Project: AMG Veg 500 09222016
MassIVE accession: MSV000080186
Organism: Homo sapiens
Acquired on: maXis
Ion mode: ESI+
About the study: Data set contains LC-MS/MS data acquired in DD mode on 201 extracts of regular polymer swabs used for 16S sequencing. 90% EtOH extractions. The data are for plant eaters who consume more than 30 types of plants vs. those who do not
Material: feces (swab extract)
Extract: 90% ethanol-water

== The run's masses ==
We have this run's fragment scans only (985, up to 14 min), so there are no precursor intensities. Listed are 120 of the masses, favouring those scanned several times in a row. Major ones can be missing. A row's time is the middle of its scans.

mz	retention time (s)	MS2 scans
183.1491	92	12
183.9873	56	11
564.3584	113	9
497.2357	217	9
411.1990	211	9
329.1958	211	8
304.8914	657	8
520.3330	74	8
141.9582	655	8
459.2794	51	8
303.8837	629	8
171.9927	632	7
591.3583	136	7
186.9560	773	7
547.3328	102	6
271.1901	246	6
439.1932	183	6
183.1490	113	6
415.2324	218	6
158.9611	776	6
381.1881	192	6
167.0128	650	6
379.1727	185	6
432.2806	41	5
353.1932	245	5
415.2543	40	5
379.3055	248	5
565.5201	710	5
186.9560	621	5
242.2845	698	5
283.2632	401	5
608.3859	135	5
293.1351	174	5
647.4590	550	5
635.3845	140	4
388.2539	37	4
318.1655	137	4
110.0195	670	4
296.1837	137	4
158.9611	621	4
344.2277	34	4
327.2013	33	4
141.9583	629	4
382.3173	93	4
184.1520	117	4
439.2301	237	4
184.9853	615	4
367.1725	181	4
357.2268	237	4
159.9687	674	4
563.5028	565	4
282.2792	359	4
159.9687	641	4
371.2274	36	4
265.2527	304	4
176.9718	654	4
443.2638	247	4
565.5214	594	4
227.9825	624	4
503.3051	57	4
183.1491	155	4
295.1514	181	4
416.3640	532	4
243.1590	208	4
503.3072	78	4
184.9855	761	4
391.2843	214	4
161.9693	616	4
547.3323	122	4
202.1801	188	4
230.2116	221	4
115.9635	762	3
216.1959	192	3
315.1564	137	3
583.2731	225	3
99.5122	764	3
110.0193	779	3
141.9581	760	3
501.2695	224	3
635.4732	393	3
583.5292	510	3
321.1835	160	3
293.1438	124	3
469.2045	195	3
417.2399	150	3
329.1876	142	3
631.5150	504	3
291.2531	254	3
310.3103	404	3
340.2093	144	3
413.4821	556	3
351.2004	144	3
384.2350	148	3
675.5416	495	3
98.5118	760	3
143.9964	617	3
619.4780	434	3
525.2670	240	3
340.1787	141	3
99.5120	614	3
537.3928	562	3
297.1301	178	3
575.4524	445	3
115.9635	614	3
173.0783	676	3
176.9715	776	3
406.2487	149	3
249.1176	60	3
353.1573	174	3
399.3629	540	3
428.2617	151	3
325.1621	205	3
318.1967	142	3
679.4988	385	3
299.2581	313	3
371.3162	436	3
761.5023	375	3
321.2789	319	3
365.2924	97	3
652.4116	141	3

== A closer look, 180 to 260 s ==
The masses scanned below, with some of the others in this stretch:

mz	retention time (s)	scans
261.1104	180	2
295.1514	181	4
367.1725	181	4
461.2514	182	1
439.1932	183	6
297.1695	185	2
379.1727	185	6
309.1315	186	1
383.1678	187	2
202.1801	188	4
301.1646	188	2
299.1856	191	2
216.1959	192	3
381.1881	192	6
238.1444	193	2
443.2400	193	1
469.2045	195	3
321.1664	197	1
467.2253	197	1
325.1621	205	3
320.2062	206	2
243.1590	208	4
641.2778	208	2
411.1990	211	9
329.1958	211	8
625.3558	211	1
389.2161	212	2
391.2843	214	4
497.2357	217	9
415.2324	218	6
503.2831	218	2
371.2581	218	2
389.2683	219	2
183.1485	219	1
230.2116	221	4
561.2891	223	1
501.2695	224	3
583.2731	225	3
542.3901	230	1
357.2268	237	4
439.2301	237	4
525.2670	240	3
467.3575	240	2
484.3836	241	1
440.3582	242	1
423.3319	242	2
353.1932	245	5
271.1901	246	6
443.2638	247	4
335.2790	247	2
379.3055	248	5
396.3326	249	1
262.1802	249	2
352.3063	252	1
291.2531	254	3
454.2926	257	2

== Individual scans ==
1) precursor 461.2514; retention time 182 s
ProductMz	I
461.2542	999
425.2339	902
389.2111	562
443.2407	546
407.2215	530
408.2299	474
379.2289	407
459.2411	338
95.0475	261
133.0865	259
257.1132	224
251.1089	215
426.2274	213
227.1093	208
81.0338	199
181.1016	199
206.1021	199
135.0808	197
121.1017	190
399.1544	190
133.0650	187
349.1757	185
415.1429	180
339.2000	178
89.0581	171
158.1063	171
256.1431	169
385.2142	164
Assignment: Neutral losses: H2O to 443.2407. Small ions: 135.0808 C9H11O+, 81.0338 C5H5O+.

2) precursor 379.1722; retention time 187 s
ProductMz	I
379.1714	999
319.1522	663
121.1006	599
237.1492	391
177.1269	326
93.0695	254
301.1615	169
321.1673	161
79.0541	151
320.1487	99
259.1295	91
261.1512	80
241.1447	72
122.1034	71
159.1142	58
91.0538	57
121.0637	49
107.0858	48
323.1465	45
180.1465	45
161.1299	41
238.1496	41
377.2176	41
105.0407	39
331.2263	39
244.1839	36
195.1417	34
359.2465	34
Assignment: Likely formula C18H28O7 ([M+Na]+, ion C18H28NaO7+). Likely class: Carboxylic acids and derivatives.
Fragment ions:
  m/z 379.1714 C18H28NaO7+ precursor
  m/z 259.1295 C14H20NaO3+
  m/z 237.1492 C14H21O3+
  m/z 177.1269 C12H17O+
  m/z 121.1006 C9H13+
  m/z 121.0637 C8H9O+
  m/z 107.0858 C8H11+
  m/z 93.0695 C7H9+
  m/z 91.0538 C7H7+
  m/z 79.0541 C6H7+

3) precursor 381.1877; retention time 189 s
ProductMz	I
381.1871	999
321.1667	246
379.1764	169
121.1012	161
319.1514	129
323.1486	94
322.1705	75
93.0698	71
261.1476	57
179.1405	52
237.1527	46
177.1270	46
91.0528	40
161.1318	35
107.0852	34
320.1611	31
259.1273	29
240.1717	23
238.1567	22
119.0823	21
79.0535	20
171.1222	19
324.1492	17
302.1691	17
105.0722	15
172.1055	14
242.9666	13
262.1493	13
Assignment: Likely formula C18H30O7 ([M+Na]+, ion C18H30NaO7+).
Chance of each structure for C18H30O7 [M+Na]+:
  2-[6-(2,4-diacetyloxybutyl)-3-methyloxan-2-yl]ethyl acetate, CC(=O)OCCC(CC1CCC(C)C(CCOC(C)=O)O1)OC(C)=O 16%
  none of these 84%
Fragment ions:
  m/z 381.1871 C18H30NaO7+ precursor
  m/z 321.1667 C16H26NaO5+ (C2H4O2 lost)
  m/z 261.1476 C16H21O3+
  m/z 179.1405 C10H20NaO+
  m/z 177.1270 C12H17O+
  m/z 161.1318 C12H17+
  m/z 121.1012 C9H13+
  m/z 107.0852 C8H11+
  m/z 93.0698 C7H9+
  m/z 79.0535 C6H7+

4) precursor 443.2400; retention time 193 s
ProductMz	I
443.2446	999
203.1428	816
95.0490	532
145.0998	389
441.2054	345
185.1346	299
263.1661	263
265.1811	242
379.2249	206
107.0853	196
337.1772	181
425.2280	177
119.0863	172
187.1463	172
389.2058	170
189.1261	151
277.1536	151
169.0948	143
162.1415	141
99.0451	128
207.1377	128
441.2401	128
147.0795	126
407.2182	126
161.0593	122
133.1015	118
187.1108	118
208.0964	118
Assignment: Neutral losses: H2O to 425.2280, 2 H2O to 407.2182, 3 H2O to 389.2058. Small ions: 133.1015 C10H13+, 107.0853 C8H11+, 95.0490 C6H7O+.

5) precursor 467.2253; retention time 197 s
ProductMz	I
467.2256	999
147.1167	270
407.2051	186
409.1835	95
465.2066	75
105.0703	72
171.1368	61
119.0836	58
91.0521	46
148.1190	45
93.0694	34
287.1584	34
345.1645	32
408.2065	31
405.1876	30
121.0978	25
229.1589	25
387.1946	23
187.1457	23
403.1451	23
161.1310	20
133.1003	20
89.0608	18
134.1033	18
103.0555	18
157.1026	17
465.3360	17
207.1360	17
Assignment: Likely formula C22H36O9 ([M+Na]+, ion C22H36NaO9+).
Fragment ions:
  m/z 467.2256 C22H36NaO9+ precursor
  m/z 407.2051 C22H31O7+
  m/z 345.1645 C18H26NaO5+
  m/z 229.1589 C16H21O+
  m/z 207.1360 C11H20NaO2+
  m/z 171.1368 C10H19O2+
  m/z 147.1167 C11H15+
  m/z 133.1003 C10H13+
  m/z 105.0703 C8H9+
  m/z 93.0694 C7H9+

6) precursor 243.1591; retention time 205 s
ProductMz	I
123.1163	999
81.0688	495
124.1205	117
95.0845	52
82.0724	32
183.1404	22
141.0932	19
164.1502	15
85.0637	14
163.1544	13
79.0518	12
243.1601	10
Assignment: Likely formula C13H22O4 ([M+H]+, ion C13H23O4+).
Fragment ions:
  m/z 243.1601 C13H23O4+ precursor
  m/z 123.1163 C9H15+
  m/z 95.0845 C7H11+
  m/z 81.0688 C6H9+

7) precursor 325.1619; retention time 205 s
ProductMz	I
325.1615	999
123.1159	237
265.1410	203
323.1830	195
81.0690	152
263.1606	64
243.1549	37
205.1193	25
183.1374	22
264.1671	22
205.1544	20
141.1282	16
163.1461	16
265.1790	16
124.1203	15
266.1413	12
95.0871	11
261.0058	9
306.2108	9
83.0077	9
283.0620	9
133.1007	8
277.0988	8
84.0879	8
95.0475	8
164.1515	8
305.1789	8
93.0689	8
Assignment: Likely formula C15H26O6 ([M+Na]+, ion C15H26NaO6+).
Chance of each structure for C15H26O6 [M+Na]+:
  2,2-bis(acetyloxymethyl)heptyl acetate, CCCCCC(COC(C)=O)(COC(C)=O)COC(C)=O 8%
  (3,6-diacetyloxy-2,4-dimethylheptyl) acetate, CC(=O)OCC(C)C(OC(C)=O)C(C)CC(C)OC(C)=O 8%
  none of these 84%
Fragment ions:
  m/z 325.1615 C15H26NaO6+ precursor
  m/z 265.1410 C13H22NaO4+ (C2H4O2 lost)
  m/z 263.1606 C14H24NaO3+ (CH2O3 lost)
  m/z 243.1549 C11H24NaO4+ (C4H2O2 lost)
  m/z 205.1193 C11H18NaO2+
  m/z 183.1374 C11H19O2+
  m/z 123.1159 C9H15+
  m/z 81.0690 C6H9+

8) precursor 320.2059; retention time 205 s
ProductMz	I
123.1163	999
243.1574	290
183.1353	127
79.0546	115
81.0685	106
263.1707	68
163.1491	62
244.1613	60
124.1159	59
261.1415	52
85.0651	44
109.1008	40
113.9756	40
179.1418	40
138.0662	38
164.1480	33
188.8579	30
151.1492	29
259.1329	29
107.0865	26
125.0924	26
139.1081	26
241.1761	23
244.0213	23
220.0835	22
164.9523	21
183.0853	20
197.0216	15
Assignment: Elutes with scan 7, and the two masses fit one molecule, C15H26O6, as [M+Na]+ there and [M+NH4]+ here. The ion is then C15H30NO6+.
Fragment ions:
  m/z 243.1574 C13H23O4+ (C2H7NO2 lost)
  m/z 123.1163 C9H15+
  m/z 85.0651 C5H9O+
  m/z 79.0546 C6H7+

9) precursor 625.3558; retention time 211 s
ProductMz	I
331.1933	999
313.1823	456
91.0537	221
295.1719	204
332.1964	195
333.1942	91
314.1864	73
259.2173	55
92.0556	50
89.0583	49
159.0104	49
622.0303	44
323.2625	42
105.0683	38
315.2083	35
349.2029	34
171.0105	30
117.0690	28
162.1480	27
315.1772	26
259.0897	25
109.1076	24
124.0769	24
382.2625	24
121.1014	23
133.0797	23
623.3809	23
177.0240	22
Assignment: Ion formula probably C34H57O6S2+. Likely class: Benzene and substituted derivatives.
Fragment ions:
  m/z 331.1933 C17H31O4S+
  m/z 313.1823 C17H29O3S+
  m/z 295.1719 C17H27O2S+
  m/z 159.0104 C6H7O3S+
  m/z 91.0537 C7H7+

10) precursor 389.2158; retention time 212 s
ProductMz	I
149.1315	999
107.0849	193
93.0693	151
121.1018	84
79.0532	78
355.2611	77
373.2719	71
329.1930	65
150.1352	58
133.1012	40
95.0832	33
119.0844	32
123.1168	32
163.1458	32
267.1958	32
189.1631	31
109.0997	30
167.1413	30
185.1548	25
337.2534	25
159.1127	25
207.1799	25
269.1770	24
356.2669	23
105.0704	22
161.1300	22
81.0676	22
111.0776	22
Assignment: Likely formula C19H32O8 ([M+H]+, ion C19H33O8+). Likely class: Carboxylic acids and derivatives.
Fragment ions:
  m/z 329.1930 C17H29O6+ (C2H4O2 lost)
  m/z 149.1315 C11H17+
  m/z 133.1012 C10H13+
  m/z 121.1018 C9H13+
  m/z 107.0849 C8H11+
  m/z 93.0693 C7H9+
  m/z 79.0532 C6H7+

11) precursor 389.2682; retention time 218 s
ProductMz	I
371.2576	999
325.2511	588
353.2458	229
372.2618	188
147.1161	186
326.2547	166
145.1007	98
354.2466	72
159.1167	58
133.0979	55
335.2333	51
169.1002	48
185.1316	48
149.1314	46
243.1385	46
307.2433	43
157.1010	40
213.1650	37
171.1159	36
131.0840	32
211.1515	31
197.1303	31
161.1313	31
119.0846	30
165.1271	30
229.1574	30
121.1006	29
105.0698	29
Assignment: Composition C24H37O4+; not identified further. Likely class: Steroids and steroid derivatives.
Fragment ions:
  m/z 371.2576 C24H35O3+ (H2O lost)
  m/z 353.2458 C24H33O2+ (2 H2O lost)
  m/z 325.2511 C23H33O+ (CH2O2 + H2O lost)
  m/z 243.1385 C16H19O2+
  m/z 185.1316 C14H17+
  m/z 169.1002 C13H13+
  m/z 159.1167 C12H15+
  m/z 149.1314 C11H17+
  m/z 147.1161 C11H15+
  m/z 145.1007 C11H13+

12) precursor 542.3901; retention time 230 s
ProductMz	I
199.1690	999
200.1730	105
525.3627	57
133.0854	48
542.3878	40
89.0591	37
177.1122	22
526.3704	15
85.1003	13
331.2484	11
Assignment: Likely CCCCCCCCCC(=O)OCCOCCOCCOCCOCCOCCOCCOCCO (C26H52O10, [M+NH4]+). Likely class: Fatty Acyls.
Chance of each structure for C26H52O10 [M+NH4]+:
  CCCCCCCCCC(=O)OCCOCCOCCOCCOCCOCCOCCOCCO 72%
  none of these 28%
Fragment ions:
  m/z 542.3878 C26H56NO10+ precursor
  m/z 525.3627 C26H53O10+ (NH3 lost)
  m/z 199.1690 C12H23O2+ (*CCOC(=O)CCCCCCCCC)
  m/z 133.0854 C6H13O3+ (*CCOCCOCCO)

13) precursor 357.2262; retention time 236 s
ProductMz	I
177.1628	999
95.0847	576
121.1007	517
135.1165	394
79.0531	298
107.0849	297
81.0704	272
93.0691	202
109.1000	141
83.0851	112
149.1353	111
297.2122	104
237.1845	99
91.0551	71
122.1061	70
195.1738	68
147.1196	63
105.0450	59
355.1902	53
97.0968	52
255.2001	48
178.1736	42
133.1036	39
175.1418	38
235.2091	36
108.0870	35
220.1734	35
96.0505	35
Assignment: Likely formula C19H32O6 ([M+H]+, ion C19H33O6+).
Fragment ions:
  m/z 237.1845 C15H25O2+
  m/z 195.1738 C13H23O+
  m/z 177.1628 C13H21+
  m/z 135.1165 C10H15+
  m/z 121.1007 C9H13+
  m/z 109.1000 C8H13+
  m/z 107.0849 C8H11+
  m/z 95.0847 C7H11+
  m/z 93.0691 C7H9+
  m/z 83.0851 C6H11+
  m/z 81.0704 C6H9+
  m/z 79.0531 C6H7+

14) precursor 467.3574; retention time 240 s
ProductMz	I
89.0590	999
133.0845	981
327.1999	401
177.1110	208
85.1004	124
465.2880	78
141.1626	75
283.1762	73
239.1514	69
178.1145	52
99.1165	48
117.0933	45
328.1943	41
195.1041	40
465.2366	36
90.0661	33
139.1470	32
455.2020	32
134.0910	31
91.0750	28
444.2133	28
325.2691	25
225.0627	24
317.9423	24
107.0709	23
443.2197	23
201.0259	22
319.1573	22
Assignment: Composition C24H51O8+; not identified further. Another ion of the same compound would help confirm this.
Fragment ions:
  m/z 327.1999 C14H31O8+
  m/z 177.1110 C8H17O4+
  m/z 141.1626 C10H21+
  m/z 133.0845 C6H13O3+
  m/z 99.1165 C7H15+
  m/z 89.0590 C4H9O2+
  m/z 85.1004 C6H13+

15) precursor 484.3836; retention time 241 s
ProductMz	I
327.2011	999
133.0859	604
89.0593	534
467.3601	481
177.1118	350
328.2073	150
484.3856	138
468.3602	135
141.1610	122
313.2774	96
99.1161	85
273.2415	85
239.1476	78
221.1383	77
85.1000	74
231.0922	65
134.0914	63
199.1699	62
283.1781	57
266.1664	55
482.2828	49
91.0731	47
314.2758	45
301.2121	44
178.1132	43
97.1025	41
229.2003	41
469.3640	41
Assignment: Tentatively CCCCCCCCCCOCCOCCOCCOCCOCCOCCOCCO or a related isomer (C24H50O8, [M+NH4]+). Likely class: Organooxygen compounds.
Fragment ions:
  m/z 484.3856 C24H54NO8+ precursor
  m/z 327.2011 C14H31O8+
  m/z 239.1476 C10H23O6+
  m/z 221.1383 C10H21O5+
  m/z 177.1118 C8H17O4+
  m/z 133.0859 C6H13O3+
  m/z 99.1161 C7H15+
  m/z 89.0593 C4H9O2+
  m/z 85.1000 C6H13+

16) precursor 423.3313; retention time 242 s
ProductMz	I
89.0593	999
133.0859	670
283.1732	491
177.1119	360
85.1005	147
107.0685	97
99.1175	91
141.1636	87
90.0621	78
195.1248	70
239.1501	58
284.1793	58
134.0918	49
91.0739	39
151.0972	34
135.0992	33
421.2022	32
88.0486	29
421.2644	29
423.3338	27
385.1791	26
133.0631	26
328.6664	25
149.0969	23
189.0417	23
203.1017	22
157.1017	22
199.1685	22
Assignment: Tentatively CCCCCCCCCCOCCOCCOCCOCCOCCOCCO or a related isomer (C22H46O7, [M+H]+). Likely class: Organooxygen compounds.
Fragment ions:
  m/z 423.3338 C22H47O7+ precursor
  m/z 283.1732 C12H27O7+
  m/z 177.1119 C8H17O4+
  m/z 141.1636 C10H21+
  m/z 133.0859 C6H13O3+
  m/z 99.1175 C7H15+
  m/z 89.0593 C4H9O2+
  m/z 85.1005 C6H13+

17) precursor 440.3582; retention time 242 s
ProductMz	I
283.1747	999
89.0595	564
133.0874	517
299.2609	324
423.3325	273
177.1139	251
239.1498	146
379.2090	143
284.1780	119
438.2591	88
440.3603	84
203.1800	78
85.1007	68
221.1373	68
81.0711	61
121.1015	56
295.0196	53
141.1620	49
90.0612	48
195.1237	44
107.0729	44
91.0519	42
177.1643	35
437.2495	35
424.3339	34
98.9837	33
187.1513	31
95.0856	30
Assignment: Appears at about the same time as scan 16, and the two masses fit one molecule, C22H46O7, as [M+H]+ there and [M+NH4]+ here. The ion is then C22H50NO7+.
Fragment ions:
  m/z 440.3603 C22H50NO7+ precursor
  m/z 423.3325 C22H47O7+ (NH3 lost)
  m/z 283.1747 C12H27O7+
  m/z 221.1373 C10H21O5+
  m/z 203.1800 C15H23+
  m/z 177.1139 C11H15NO+•
  m/z 121.1015 C9H13+
  m/z 89.0595 C4H9O2+
  m/z 85.1007 C6H13+

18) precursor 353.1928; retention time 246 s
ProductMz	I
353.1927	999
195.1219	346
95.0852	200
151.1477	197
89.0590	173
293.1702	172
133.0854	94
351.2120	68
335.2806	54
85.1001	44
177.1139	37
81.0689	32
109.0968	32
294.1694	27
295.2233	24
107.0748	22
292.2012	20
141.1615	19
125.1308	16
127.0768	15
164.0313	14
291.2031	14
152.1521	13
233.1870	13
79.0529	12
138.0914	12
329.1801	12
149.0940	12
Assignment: Likely formula C17H30O6 ([M+Na]+, ion C17H30NaO6+).
Chance of each structure for C17H30O6 [M+Na]+:
  CCCCCCCCC(OC(C)=O)C(COC(C)=O)OC(C)=O (in silico) 5%
  2,2-bis(acetyloxymethyl)nonyl acetate, CCCCCCCC(COC(C)=O)(COC(C)=O)COC(C)=O 5%
  none of these 90%
Fragment ions:
  m/z 353.1927 C17H30NaO6+ precursor
  m/z 293.1702 C15H26NaO4+ (C2H4O2 lost)
  m/z 195.1219 C8H19O5+
  m/z 151.1477 C11H19+
  m/z 133.0854 C6H13O3+
  m/z 95.0852 C7H11+
  m/z 89.0590 C4H9O2+
  m/z 85.1001 C6H13+
  m/z 81.0689 C6H9+

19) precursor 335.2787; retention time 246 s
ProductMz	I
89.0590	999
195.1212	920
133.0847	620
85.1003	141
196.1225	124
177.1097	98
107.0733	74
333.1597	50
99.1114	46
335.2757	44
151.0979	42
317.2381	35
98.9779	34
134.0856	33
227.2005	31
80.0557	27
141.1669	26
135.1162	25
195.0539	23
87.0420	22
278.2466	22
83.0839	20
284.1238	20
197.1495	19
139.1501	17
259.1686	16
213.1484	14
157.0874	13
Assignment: Tentatively 2-[2-[2-(2-decoxyethoxy)ethoxy]ethoxy]ethanol, CCCCCCCCCCOCCOCCOCCOCCO or a related isomer (C18H38O5, [M+H]+). Likely class: Organooxygen compounds.
Fragment ions:
  m/z 335.2757 C18H39O5+ precursor
  m/z 195.1212 C8H19O5+
  m/z 85.1003 C6H13+

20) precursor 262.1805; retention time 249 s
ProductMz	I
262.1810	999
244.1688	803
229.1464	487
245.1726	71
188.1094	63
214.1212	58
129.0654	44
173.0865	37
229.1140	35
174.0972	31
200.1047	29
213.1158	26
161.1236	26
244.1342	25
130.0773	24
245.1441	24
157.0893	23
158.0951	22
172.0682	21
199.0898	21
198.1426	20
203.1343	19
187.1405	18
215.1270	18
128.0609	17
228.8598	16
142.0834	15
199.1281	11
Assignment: Likely formula C16H23NO2 ([M+H]+, ion C16H24NO2+). A better scan would help confirm this.
Fragment ions:
  m/z 262.1810 C16H24NO2+ precursor
  m/z 244.1688 C16H22NO+ (H2O lost)
  m/z 229.1464 C15H19NO+•
  m/z 214.1212 C14H16NO+

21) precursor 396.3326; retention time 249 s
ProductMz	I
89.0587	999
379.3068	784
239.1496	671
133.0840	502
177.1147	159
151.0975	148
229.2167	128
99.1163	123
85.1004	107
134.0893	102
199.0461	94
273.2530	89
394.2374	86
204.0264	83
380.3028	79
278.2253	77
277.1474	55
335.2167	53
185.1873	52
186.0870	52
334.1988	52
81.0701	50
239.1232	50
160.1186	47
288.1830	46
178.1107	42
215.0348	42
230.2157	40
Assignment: Composition C20H46NO6+; not identified further. A better scan would help confirm this.

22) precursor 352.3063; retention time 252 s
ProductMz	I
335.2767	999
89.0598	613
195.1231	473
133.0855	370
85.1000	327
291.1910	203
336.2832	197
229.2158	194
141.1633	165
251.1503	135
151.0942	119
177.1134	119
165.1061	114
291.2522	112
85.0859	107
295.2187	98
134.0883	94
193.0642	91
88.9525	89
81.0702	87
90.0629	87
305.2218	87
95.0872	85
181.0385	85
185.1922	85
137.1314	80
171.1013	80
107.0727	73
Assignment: Appears at about the same time as scan 19, and the two masses fit one molecule, C18H38O5, as [M+H]+ there and [M+NH4]+ here. So this ion is probably C18H42NO5+.
Chance of each structure for C18H38O5 [M+NH4]+:
  2-[2-[2-(2-decoxyethoxy)ethoxy]ethoxy]ethanol, CCCCCCCCCCOCCOCCOCCOCCO 38%
  2-[2-[2-(2-decan-5-yloxyethoxy)ethoxy]ethoxy]ethanol, CCCCCC(CCCC)OCCOCCOCCOCCO 4%
  2-[2-[2-(2-decan-4-yloxyethoxy)ethoxy]ethoxy]ethanol, CCCCCCC(CCC)OCCOCCOCCOCCO 4%
  2-[2-[2-[2-(2-methylnonoxy)ethoxy]ethoxy]ethoxy]ethanol, CCCCCCCC(C)COCCOCCOCCOCCO 3%
  none of these 51%
Fragment ions:
  m/z 335.2767 C18H39O5+ (NH3 lost)
  m/z 291.2522 C16H35O4+ (C2H7NO lost)
  m/z 195.1231 C8H19O5+
  m/z 171.1013 C9H15O3+
  m/z 141.1633 C10H21+
  m/z 137.1314 C10H17+
  m/z 85.1000 C6H13+
  m/z 81.0702 C6H9+

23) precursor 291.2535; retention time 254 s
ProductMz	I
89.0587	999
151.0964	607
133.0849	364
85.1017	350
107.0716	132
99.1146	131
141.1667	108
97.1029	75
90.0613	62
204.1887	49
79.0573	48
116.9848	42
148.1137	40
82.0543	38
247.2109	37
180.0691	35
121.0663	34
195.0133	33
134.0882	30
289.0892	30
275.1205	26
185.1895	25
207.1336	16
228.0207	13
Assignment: Likely formula C16H34O4 ([M+H]+, ion C16H35O4+). Likely class: Organooxygen compounds. A better scan would help confirm this.
Chance of each structure for C16H34O4 [M+H]+:
  2-[2-(2-decoxyethoxy)ethoxy]ethanol, CCCCCCCCCCOCCOCCOCCO 35%
  2-[2-[2-(3-methylnonoxy)ethoxy]ethoxy]ethanol, CCCCCCC(C)CCOCCOCCOCCO 4%
  2-[2-[2-(6-methylnonoxy)ethoxy]ethoxy]ethanol, CCCC(C)CCCCCOCCOCCOCCO 4%
  none of these 57%
Fragment ions:
  m/z 151.0964 C6H15O4+
  m/z 85.1017 C6H13+

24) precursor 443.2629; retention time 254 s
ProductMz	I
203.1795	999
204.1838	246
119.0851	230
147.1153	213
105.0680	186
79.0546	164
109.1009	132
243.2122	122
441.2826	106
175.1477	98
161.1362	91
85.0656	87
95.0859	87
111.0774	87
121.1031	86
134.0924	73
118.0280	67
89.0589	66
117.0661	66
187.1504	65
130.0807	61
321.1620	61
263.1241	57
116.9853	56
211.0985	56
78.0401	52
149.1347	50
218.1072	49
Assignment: Ion formula probably C23H39O8+.
Fragment ions:
  m/z 203.1795 C15H23+
  m/z 175.1477 C13H19+
  m/z 119.0851 C9H11+
  m/z 109.1009 C8H13+
  m/z 95.0859 C7H11+
  m/z 89.0589 C4H9O2+
  m/z 79.0546 C6H7+

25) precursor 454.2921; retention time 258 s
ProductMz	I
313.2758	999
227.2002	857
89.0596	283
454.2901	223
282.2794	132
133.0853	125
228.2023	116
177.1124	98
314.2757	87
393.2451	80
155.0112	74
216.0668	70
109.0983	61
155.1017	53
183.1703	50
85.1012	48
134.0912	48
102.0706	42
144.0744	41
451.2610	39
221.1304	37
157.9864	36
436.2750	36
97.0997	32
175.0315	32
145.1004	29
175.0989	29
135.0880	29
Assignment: Likely formula C21H44NO7P ([M+H]+, ion C21H45NO7P+). A better scan would help confirm this.
Fragment ions:
  m/z 454.2901 C21H45NO7P+ precursor
  m/z 282.2794 C18H36NO+
  m/z 227.2002 C14H27O2+
  m/z 177.1124 C8H17O4+
  m/z 133.0853 C6H13O3+
  m/z 89.0596 C4H9O2+
  m/z 85.1012 C6H13+

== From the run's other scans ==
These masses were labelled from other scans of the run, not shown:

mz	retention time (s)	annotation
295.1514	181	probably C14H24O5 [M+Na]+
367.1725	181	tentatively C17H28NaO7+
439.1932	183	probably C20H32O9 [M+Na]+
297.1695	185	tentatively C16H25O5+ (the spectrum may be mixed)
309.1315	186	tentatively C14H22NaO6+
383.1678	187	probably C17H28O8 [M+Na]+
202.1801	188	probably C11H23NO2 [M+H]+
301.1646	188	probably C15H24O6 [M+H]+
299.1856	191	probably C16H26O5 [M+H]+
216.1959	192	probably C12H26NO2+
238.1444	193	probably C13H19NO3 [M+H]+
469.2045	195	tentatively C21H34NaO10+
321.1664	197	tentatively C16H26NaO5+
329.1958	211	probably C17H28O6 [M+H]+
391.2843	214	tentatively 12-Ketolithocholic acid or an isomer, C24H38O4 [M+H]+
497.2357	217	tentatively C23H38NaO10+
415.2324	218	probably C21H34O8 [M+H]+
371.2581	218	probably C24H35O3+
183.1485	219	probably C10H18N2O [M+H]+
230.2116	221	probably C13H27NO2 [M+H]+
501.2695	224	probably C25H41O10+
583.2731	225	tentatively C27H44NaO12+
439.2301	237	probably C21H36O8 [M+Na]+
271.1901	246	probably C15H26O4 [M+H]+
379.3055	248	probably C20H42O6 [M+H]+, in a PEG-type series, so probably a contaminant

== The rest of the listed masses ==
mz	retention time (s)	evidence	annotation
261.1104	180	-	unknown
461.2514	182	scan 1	unknown
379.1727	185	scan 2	probably C18H28O7 [M+Na]+
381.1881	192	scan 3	probably C18H30O7 [M+Na]+
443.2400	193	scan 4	unknown
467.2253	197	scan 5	probably C22H36O9 [M+Na]+
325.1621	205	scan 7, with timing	probably [M+Na]+ of the molecule that gives 320.2062 (C15H26O6)
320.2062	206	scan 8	probably C15H26O6 [M+NH4]+
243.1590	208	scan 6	probably C13H22O4 [M+H]+
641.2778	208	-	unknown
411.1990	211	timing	probably [M+Na]+ of the molecule that gives 389.2161 (C19H32O8)
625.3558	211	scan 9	tentatively C34H57O6S2+
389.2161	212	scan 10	probably C19H32O8 [M+H]+
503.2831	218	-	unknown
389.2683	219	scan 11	C24H37O4+
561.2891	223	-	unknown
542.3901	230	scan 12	likely CCCCCCCCCC(=O)OCCOCCOCCOCCOCCOCCOCCOCCO, C26H52O10 [M+NH4]+, usually a lab contaminant
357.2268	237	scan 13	probably C19H32O6 [M+H]+
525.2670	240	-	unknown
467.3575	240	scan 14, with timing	probably [M+H]+ of the molecule that gives 484.3836 (tentatively CCCCCCCCCCOCCOCCOCCOCCOCCOCCOCCO or an isomer), usually a lab contaminant
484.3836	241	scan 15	tentatively CCCCCCCCCCOCCOCCOCCOCCOCCOCCOCCO or an isomer, C24H50O8 [M+NH4]+, usually a lab contaminant
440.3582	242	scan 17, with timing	probably [M+NH4]+ of the molecule that gives 423.3319 (tentatively CCCCCCCCCCOCCOCCOCCOCCOCCOCCO or an isomer), usually a lab contaminant
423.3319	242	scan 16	tentatively CCCCCCCCCCOCCOCCOCCOCCOCCOCCO or an isomer, C22H46O7 [M+H]+, usually a lab contaminant
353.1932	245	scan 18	probably C17H30O6 [M+Na]+
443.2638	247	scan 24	tentatively C23H39O8+
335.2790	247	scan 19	tentatively 2-[2-[2-(2-decoxyethoxy)ethoxy]ethoxy]ethanol or an isomer, C18H38O5 [M+H]+, usually a lab contaminant
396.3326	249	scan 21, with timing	probably [M+NH4]+ of the molecule that gives 379.3055 (C20H42O6), in a PEG-type series, so probably a contaminant
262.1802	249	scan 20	probably C16H23NO2 [M+H]+
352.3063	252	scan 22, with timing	probably [M+NH4]+ of the molecule that gives 335.2790 (C18H38O5), usually a lab contaminant
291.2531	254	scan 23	probably C16H34O4 [M+H]+, in a PEG-type series, so probably a contaminant
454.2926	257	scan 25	probably C21H44NO7P [M+H]+

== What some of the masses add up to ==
- At 206 s, 2 masses probably come from one molecule, C15H26O6: 320.2062 [M+NH4]+ and 325.1621 [M+Na]+.
- At 212 s, 2 masses probably come from one molecule, C19H32O8: 389.2161 [M+H]+ and 411.1990 [M+Na]+.
- At 241 s, 2 masses probably come from one molecule, tentatively CCCCCCCCCCOCCOCCOCCOCCOCCOCCOCCO or an isomer (C24H50O8), usually a lab contaminant: 484.3836 [M+NH4]+ and 467.3575 [M+H]+.
- At 242 s, 2 masses probably come from one molecule, tentatively CCCCCCCCCCOCCOCCOCCOCCOCCOCCO or an isomer (C22H46O7), usually a lab contaminant: 423.3319 [M+H]+ and 440.3582 [M+NH4]+.
- At 247 s, 2 masses probably come from one molecule, tentatively 2-[2-[2-(2-decoxyethoxy)ethoxy]ethoxy]ethanol or an isomer (C18H38O5), usually a lab contaminant: 335.2790 [M+H]+ and 352.3063 [M+NH4]+.
- At 248 s, 2 masses probably come from one molecule, C20H42O6, in a PEG-type series, so probably a contaminant: 379.3055 [M+H]+ and 396.3326 [M+NH4]+.